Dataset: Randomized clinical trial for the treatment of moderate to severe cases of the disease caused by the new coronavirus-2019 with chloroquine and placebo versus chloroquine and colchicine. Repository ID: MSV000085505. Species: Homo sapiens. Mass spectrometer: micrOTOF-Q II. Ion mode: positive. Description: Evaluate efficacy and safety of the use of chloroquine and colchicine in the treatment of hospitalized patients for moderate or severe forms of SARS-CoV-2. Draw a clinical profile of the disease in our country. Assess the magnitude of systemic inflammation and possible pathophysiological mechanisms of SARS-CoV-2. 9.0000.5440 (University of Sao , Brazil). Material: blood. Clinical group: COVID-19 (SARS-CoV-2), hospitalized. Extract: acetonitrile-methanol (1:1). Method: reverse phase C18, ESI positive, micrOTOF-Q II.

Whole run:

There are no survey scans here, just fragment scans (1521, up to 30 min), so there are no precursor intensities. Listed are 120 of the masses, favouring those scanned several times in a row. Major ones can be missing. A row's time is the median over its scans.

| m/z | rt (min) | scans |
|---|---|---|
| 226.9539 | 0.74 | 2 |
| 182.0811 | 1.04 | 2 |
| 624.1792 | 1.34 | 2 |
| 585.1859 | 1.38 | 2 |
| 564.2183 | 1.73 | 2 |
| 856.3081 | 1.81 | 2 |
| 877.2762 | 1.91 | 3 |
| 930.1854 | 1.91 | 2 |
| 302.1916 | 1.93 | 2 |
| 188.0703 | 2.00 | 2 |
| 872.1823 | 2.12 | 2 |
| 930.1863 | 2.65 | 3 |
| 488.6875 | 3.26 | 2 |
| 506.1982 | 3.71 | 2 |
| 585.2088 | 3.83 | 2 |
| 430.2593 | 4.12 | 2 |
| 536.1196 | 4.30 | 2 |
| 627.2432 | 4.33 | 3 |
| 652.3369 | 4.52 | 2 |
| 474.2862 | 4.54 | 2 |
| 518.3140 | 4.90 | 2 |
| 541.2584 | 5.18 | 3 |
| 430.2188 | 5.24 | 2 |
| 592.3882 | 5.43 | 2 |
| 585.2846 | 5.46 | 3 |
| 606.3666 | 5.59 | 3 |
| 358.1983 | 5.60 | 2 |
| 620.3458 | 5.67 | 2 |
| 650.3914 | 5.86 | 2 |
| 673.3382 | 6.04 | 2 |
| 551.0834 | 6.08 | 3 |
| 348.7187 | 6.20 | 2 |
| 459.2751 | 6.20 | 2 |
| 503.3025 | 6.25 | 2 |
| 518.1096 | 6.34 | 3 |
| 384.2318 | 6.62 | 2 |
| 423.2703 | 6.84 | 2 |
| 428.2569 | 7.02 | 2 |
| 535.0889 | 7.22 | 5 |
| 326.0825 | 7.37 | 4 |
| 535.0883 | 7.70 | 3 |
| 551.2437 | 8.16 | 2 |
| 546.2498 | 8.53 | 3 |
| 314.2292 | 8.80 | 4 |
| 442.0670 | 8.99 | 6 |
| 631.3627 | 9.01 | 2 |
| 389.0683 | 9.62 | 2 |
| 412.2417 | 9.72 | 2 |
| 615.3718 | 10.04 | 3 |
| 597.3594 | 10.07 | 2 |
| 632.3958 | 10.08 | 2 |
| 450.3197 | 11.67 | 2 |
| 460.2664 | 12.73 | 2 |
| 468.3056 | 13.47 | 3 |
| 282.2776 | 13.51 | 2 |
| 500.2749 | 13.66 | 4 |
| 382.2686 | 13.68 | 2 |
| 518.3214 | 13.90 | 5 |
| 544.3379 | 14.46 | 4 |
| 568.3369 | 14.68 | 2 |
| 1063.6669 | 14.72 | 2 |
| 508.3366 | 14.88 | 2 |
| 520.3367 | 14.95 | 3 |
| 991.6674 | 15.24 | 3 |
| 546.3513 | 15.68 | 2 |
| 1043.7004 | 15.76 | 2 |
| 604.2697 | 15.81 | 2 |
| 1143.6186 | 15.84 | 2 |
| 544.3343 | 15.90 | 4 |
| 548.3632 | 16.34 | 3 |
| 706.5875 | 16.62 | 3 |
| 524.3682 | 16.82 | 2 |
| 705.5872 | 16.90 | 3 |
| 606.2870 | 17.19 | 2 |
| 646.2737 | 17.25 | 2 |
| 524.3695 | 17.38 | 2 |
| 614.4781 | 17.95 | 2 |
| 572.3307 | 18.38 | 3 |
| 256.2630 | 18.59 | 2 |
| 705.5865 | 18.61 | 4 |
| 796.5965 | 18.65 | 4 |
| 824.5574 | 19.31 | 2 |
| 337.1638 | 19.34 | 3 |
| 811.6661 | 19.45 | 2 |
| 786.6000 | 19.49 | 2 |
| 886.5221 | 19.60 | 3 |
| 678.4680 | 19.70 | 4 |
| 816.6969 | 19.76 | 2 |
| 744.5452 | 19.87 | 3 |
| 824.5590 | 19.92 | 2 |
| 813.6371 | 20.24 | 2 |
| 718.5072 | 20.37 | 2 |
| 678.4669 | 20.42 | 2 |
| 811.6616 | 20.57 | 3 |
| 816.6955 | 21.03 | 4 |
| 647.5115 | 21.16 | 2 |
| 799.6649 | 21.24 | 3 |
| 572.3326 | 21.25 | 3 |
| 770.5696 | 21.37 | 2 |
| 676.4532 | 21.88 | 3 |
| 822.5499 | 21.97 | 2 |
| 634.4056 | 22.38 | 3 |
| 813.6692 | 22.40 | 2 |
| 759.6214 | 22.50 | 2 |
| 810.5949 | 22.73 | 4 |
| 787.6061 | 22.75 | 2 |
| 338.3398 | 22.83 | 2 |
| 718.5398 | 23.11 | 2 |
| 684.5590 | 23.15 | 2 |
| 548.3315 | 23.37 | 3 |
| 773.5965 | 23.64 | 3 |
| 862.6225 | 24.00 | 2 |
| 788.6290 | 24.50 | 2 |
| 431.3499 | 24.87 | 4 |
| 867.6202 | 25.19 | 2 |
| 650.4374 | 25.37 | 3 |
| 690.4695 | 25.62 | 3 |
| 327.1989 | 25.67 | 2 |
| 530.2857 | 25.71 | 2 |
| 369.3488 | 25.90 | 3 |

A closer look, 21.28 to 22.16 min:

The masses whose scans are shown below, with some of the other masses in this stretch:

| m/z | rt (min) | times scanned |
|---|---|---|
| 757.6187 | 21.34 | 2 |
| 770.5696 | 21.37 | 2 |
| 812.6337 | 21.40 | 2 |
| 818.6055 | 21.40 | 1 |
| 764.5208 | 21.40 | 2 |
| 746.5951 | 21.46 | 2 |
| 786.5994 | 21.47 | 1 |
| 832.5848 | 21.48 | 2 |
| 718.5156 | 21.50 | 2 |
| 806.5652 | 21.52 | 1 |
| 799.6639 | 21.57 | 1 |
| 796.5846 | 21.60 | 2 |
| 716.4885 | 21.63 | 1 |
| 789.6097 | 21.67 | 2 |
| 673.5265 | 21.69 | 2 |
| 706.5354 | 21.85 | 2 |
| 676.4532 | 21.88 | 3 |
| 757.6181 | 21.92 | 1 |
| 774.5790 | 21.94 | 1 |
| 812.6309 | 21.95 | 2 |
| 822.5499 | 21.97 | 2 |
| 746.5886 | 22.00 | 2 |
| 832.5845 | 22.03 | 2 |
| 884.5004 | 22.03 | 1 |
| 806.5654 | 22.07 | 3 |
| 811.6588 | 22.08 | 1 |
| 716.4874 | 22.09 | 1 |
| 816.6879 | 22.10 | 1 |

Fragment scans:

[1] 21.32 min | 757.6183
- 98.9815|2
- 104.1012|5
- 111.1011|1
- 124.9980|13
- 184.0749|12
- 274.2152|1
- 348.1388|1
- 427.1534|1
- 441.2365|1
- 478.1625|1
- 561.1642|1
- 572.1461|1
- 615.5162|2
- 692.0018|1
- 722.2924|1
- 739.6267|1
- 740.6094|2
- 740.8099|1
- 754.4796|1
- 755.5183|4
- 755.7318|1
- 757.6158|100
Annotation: Lipid: SM 38:2;O2 (C43H85N2O6P, [M+H]+). Only the total of carbons and double bonds is known.
Annotated peaks:
  m/z 184.0749 C12H10NO+
  m/z 274.2152 C18H28NO+
  m/z 615.5162 C35H72N2O4P+
  m/z 757.6158 precursor

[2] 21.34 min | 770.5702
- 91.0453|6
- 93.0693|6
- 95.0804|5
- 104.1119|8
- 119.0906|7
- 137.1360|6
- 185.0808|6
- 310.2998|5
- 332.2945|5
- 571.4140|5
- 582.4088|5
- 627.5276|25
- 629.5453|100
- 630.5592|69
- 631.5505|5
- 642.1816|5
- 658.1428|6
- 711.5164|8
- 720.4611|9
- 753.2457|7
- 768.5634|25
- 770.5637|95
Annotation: PE 38:3, C43H80NO8P, [M+H]+; phosphatidylethanolamine by its class-specific fragments.
Annotated peaks:
  m/z 93.0693 C7H9+
  m/z 185.0808 C9H13O4+
  m/z 332.2945 C22H38NO+
  m/z 582.4088 C29H61NO8P+
  m/z 629.5453 C41H73O4+
  m/z 770.5637 precursor

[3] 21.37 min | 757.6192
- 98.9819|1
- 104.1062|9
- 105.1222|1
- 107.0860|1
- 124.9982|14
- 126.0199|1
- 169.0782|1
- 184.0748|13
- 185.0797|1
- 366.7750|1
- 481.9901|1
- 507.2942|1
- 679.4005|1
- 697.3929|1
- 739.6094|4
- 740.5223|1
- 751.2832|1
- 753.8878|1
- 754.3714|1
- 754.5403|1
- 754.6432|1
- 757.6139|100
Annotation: sphingomyelin; SM 38:2;O2; C43H85N2O6P; [M+H]+.
Annotated peaks:
  m/z 104.1062 C5H14NO+
  m/z 107.0860 C8H11+
  m/z 184.0748 C12H10NO+
  m/z 739.6094 C43H84N2O5P+ (H2O lost)
  m/z 757.6139 precursor

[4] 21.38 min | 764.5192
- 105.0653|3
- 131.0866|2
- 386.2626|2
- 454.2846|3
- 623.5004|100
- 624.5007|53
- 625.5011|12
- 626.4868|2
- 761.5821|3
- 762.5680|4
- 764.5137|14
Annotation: Fragments are those of a phosphatidylethanolamine. Mass fits PE 38:6, C43H74NO8P, as [M+H]+.
Annotated peaks:
  m/z 623.5004 C41H67O4+
  m/z 764.5137 precursor

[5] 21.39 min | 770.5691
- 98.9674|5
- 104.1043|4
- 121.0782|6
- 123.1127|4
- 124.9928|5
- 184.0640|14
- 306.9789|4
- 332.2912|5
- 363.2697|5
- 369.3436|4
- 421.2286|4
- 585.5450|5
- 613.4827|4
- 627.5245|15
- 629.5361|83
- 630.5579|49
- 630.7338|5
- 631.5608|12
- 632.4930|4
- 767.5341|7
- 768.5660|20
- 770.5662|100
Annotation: The ion is C43H81NO8P+. A better scan would help confirm this.

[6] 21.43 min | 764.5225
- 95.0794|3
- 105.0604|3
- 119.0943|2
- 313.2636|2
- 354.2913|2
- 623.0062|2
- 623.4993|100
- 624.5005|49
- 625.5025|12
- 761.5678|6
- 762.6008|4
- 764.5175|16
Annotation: Fragments are those of a phosphatidylethanolamine. Mass fits PE 38:6, C43H74NO8P, as [M+H]+.

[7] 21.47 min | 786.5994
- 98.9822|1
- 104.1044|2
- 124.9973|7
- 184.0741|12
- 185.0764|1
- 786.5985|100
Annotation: [M+H]+ of PC 36:2, C44H84NO8P (rule-based lipid annotation).
Annotated peaks:
  m/z 98.9822 H4O4P+
  m/z 786.5985 precursor

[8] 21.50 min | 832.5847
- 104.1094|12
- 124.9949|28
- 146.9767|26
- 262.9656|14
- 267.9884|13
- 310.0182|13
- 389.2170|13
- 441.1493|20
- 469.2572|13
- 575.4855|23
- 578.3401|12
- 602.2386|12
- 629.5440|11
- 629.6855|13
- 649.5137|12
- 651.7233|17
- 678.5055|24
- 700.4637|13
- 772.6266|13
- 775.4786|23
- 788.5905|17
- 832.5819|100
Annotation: Tentative composition C46H84NNaO8P+. This ion alone may not settle the call.

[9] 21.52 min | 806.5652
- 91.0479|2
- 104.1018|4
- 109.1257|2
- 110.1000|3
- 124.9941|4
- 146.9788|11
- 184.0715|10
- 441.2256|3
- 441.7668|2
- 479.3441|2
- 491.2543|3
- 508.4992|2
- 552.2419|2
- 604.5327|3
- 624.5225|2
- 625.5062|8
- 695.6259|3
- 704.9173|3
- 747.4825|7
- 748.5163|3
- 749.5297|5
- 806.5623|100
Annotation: Tentative composition C46H81NO8P+.

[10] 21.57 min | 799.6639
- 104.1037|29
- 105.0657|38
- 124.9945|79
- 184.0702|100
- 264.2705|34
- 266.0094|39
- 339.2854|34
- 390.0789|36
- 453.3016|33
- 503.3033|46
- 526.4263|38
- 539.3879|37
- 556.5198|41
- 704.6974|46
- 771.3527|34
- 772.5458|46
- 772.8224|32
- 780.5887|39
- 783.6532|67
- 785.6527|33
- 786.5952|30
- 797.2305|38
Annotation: Tentative composition C46H92N2O6P+.

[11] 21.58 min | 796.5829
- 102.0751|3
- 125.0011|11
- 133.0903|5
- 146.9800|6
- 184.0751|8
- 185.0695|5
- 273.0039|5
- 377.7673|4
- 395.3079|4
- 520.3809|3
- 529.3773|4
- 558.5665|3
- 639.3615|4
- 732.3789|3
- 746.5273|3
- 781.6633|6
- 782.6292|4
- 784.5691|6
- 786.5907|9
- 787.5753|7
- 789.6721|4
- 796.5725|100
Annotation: Tentative composition C45H83NO8P+.

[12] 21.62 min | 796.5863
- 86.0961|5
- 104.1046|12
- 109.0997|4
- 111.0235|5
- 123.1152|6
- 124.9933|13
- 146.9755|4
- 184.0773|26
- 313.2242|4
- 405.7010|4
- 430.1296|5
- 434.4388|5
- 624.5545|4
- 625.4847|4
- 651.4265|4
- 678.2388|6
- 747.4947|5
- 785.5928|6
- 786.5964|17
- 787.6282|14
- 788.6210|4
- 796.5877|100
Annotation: Tentative composition C45H83NO8P+.

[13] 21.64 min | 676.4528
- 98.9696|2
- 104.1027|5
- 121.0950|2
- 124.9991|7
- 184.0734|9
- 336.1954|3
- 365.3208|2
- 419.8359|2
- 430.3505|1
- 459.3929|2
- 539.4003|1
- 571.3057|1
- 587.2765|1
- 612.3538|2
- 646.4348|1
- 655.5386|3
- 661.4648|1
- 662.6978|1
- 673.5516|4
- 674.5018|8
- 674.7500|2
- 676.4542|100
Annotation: Tentative composition C35H67NO9P+.

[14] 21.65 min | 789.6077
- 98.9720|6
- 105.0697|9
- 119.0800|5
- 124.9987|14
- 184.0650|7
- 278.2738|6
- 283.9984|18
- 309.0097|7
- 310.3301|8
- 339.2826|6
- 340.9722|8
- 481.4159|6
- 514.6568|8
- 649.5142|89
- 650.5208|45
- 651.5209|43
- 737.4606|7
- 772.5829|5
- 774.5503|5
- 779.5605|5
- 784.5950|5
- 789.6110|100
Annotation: By mass alone: 119.0800 C4H11N2O2+, 105.0697 C8H9+.

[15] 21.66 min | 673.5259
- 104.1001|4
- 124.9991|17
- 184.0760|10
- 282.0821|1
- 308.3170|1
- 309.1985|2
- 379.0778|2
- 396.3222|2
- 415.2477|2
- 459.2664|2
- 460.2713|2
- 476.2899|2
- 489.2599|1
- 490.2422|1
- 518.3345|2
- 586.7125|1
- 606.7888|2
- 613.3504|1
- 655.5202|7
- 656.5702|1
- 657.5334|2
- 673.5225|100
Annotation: Ion C37H74N2O6P+, likely [M+H]+ of C37H73N2O6P; structure open. Confidence 0.76. Likely class: Sphingolipids.
Annotated peaks:
  m/z 184.0760 C12H10NO+
  m/z 396.3222 C20H47NO4P+
  m/z 655.5202 C37H72N2O5P+ (H2O lost)
  m/z 673.5225 precursor

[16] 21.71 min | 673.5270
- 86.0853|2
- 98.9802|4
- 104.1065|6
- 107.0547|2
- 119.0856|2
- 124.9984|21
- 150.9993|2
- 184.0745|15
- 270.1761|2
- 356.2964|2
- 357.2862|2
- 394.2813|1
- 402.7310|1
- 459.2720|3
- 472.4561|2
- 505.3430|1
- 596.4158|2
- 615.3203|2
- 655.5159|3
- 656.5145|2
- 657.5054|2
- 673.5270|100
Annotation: Level 3: SM 32:2;O2 | C37H73N2O6P | [M+H]+.
Annotated peaks:
  m/z 104.1065 C5H14NO+
  m/z 119.0856 C9H11+
  m/z 356.2964 C24H38NO+
  m/z 505.3430 C25H50N2O6P+
  m/z 655.5159 C37H72N2O5P+ (H2O lost)
  m/z 673.5270 precursor

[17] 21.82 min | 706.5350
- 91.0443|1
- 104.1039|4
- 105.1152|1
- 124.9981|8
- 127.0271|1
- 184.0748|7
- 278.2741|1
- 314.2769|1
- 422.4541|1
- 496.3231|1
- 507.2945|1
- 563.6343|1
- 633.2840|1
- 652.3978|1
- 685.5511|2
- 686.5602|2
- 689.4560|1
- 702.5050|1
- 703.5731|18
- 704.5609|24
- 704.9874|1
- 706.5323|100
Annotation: Tentative composition C38H77NO8P+.

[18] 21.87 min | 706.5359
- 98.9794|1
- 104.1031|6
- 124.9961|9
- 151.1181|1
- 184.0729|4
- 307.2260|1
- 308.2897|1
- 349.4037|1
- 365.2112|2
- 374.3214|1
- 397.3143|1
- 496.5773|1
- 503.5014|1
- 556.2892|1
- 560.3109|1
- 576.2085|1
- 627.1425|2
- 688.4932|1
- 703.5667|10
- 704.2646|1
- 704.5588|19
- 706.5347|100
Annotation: Tentative composition C38H77NO8P+.

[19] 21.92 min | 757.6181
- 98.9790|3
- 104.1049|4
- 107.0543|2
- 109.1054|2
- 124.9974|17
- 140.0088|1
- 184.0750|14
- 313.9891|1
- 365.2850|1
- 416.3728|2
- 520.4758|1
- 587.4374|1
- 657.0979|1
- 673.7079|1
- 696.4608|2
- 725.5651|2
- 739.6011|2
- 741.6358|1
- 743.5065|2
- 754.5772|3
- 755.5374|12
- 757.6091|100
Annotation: Level 3: SM 38:2;O2 | C43H85N2O6P | [M+H]+.
Annotated peaks:
  m/z 124.9974 C4HN2O3+
  m/z 140.0088 C2H7NO4P+
  m/z 184.0750 C12H10NO+
  m/z 587.4374 C33H64O6P+
  m/z 739.6011 C43H84N2O5P+ (H2O lost)

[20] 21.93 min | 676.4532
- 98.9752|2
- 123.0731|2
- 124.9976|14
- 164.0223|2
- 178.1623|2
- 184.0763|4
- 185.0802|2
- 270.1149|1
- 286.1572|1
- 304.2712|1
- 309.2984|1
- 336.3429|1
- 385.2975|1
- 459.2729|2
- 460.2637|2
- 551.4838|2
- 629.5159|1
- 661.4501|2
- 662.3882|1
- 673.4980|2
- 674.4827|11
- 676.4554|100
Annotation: Tentative composition C35H67NO9P+.

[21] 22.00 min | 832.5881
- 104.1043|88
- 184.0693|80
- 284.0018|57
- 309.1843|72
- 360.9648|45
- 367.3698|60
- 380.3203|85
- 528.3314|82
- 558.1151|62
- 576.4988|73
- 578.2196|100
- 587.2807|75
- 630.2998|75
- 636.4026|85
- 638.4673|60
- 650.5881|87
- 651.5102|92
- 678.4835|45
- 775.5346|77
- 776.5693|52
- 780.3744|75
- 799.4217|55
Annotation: Tentative composition C46H84NNaO8P+. This ion alone may not settle the call.

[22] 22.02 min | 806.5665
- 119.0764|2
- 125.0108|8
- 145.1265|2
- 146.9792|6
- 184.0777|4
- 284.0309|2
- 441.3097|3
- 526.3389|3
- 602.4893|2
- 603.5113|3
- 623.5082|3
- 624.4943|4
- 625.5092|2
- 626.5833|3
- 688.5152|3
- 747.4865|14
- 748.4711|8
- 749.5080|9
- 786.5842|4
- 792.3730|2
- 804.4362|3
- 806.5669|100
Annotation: A weak lead: PC 38:6, C46H80NO8P, [M+H]+. Confidence 0.57.
Annotated peaks:
  m/z 602.4893 C34H69NO5P+
  m/z 747.4865 C43H72O8P+ (C3H9N lost)
  m/z 749.5080 C43H74O8P+ (C3H7N lost)
  m/z 806.5669 precursor

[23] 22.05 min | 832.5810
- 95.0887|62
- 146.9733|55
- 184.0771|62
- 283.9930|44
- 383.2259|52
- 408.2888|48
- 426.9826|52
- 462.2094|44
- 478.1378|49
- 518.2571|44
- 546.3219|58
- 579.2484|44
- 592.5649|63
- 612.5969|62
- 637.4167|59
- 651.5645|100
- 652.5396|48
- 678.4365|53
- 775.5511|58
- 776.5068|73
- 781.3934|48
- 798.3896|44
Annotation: The ion is C46H84NNaO8P+. This ion alone may not settle the call.

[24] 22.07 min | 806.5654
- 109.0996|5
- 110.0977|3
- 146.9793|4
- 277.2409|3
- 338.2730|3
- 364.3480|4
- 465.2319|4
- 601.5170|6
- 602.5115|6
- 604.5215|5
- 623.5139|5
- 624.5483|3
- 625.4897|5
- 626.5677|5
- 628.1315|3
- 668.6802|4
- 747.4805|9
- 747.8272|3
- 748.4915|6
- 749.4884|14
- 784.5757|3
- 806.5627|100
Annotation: Tentative composition C44H82NNaO8P+. Confidence 0.57.
Annotated peaks:
  m/z 110.0977 C7H12N+
  m/z 748.4915 C40H72NNaO8P+ (C4H10 lost)
  m/z 806.5627 precursor

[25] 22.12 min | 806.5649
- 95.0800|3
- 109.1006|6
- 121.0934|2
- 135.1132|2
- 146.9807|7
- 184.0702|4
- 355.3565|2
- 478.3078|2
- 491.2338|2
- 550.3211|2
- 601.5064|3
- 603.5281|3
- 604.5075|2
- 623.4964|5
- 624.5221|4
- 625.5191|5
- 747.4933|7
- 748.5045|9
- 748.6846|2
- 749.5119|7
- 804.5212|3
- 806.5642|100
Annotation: Tentative composition C44H82NNaO8P+. Confidence 0.57. Likely class: Glycerophospholipids.
Annotated peaks:
  m/z 109.1006 C8H13+
  m/z 146.9807 C2H5NaO4P+
  m/z 355.3565 C23H47O2+
  m/z 550.3211 C28H50NNaO6P+
  m/z 747.4933 C41H73NaO8P+ (C3H9N lost)
  m/z 749.5119 C41H75NaO8P+ (C3H7N lost)
  m/z 806.5642 precursor

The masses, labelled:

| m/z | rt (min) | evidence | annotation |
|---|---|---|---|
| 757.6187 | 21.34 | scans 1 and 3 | SM 38:2;O2, C43H85N2O6P [M+H]+ |
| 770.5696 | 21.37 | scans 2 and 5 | PE 38:3, C43H80NO8P [M+H]+ |
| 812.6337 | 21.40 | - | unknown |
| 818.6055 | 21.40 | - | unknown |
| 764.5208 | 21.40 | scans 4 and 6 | PE 38:6, C43H74NO8P [M+H]+ |
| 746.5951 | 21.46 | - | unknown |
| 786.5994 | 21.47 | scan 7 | PC 36:2, C44H84NO8P [M+H]+ |
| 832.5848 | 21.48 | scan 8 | tentatively C46H84NNaO8P+ |
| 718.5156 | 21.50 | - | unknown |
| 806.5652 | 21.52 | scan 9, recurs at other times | tentatively C46H81NO8P+ (perhaps background, or a peak's tail) |
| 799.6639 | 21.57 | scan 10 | tentatively C46H92N2O6P+ |
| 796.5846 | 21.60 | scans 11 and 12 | tentatively C45H83NO8P+ |
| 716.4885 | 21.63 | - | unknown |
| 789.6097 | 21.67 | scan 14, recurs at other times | unknown (perhaps background, or a peak's tail) |
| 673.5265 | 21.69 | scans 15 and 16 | SM 32:2;O2, C37H73N2O6P [M+H]+ |
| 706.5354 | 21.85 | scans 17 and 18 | tentatively C38H77NO8P+ |
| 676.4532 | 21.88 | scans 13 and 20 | tentatively C35H67NO9P+ |
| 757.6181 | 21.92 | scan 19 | SM 38:2;O2, C43H85N2O6P [M+H]+ |
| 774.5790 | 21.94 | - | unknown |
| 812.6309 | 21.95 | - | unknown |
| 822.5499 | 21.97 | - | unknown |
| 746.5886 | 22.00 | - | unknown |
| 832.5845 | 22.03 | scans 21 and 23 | tentatively C46H84NNaO8P+ |
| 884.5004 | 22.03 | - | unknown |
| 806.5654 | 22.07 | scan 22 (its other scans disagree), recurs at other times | tentatively PC 38:6, C46H80NO8P [M+H]+ (perhaps background, or a peak's tail) |
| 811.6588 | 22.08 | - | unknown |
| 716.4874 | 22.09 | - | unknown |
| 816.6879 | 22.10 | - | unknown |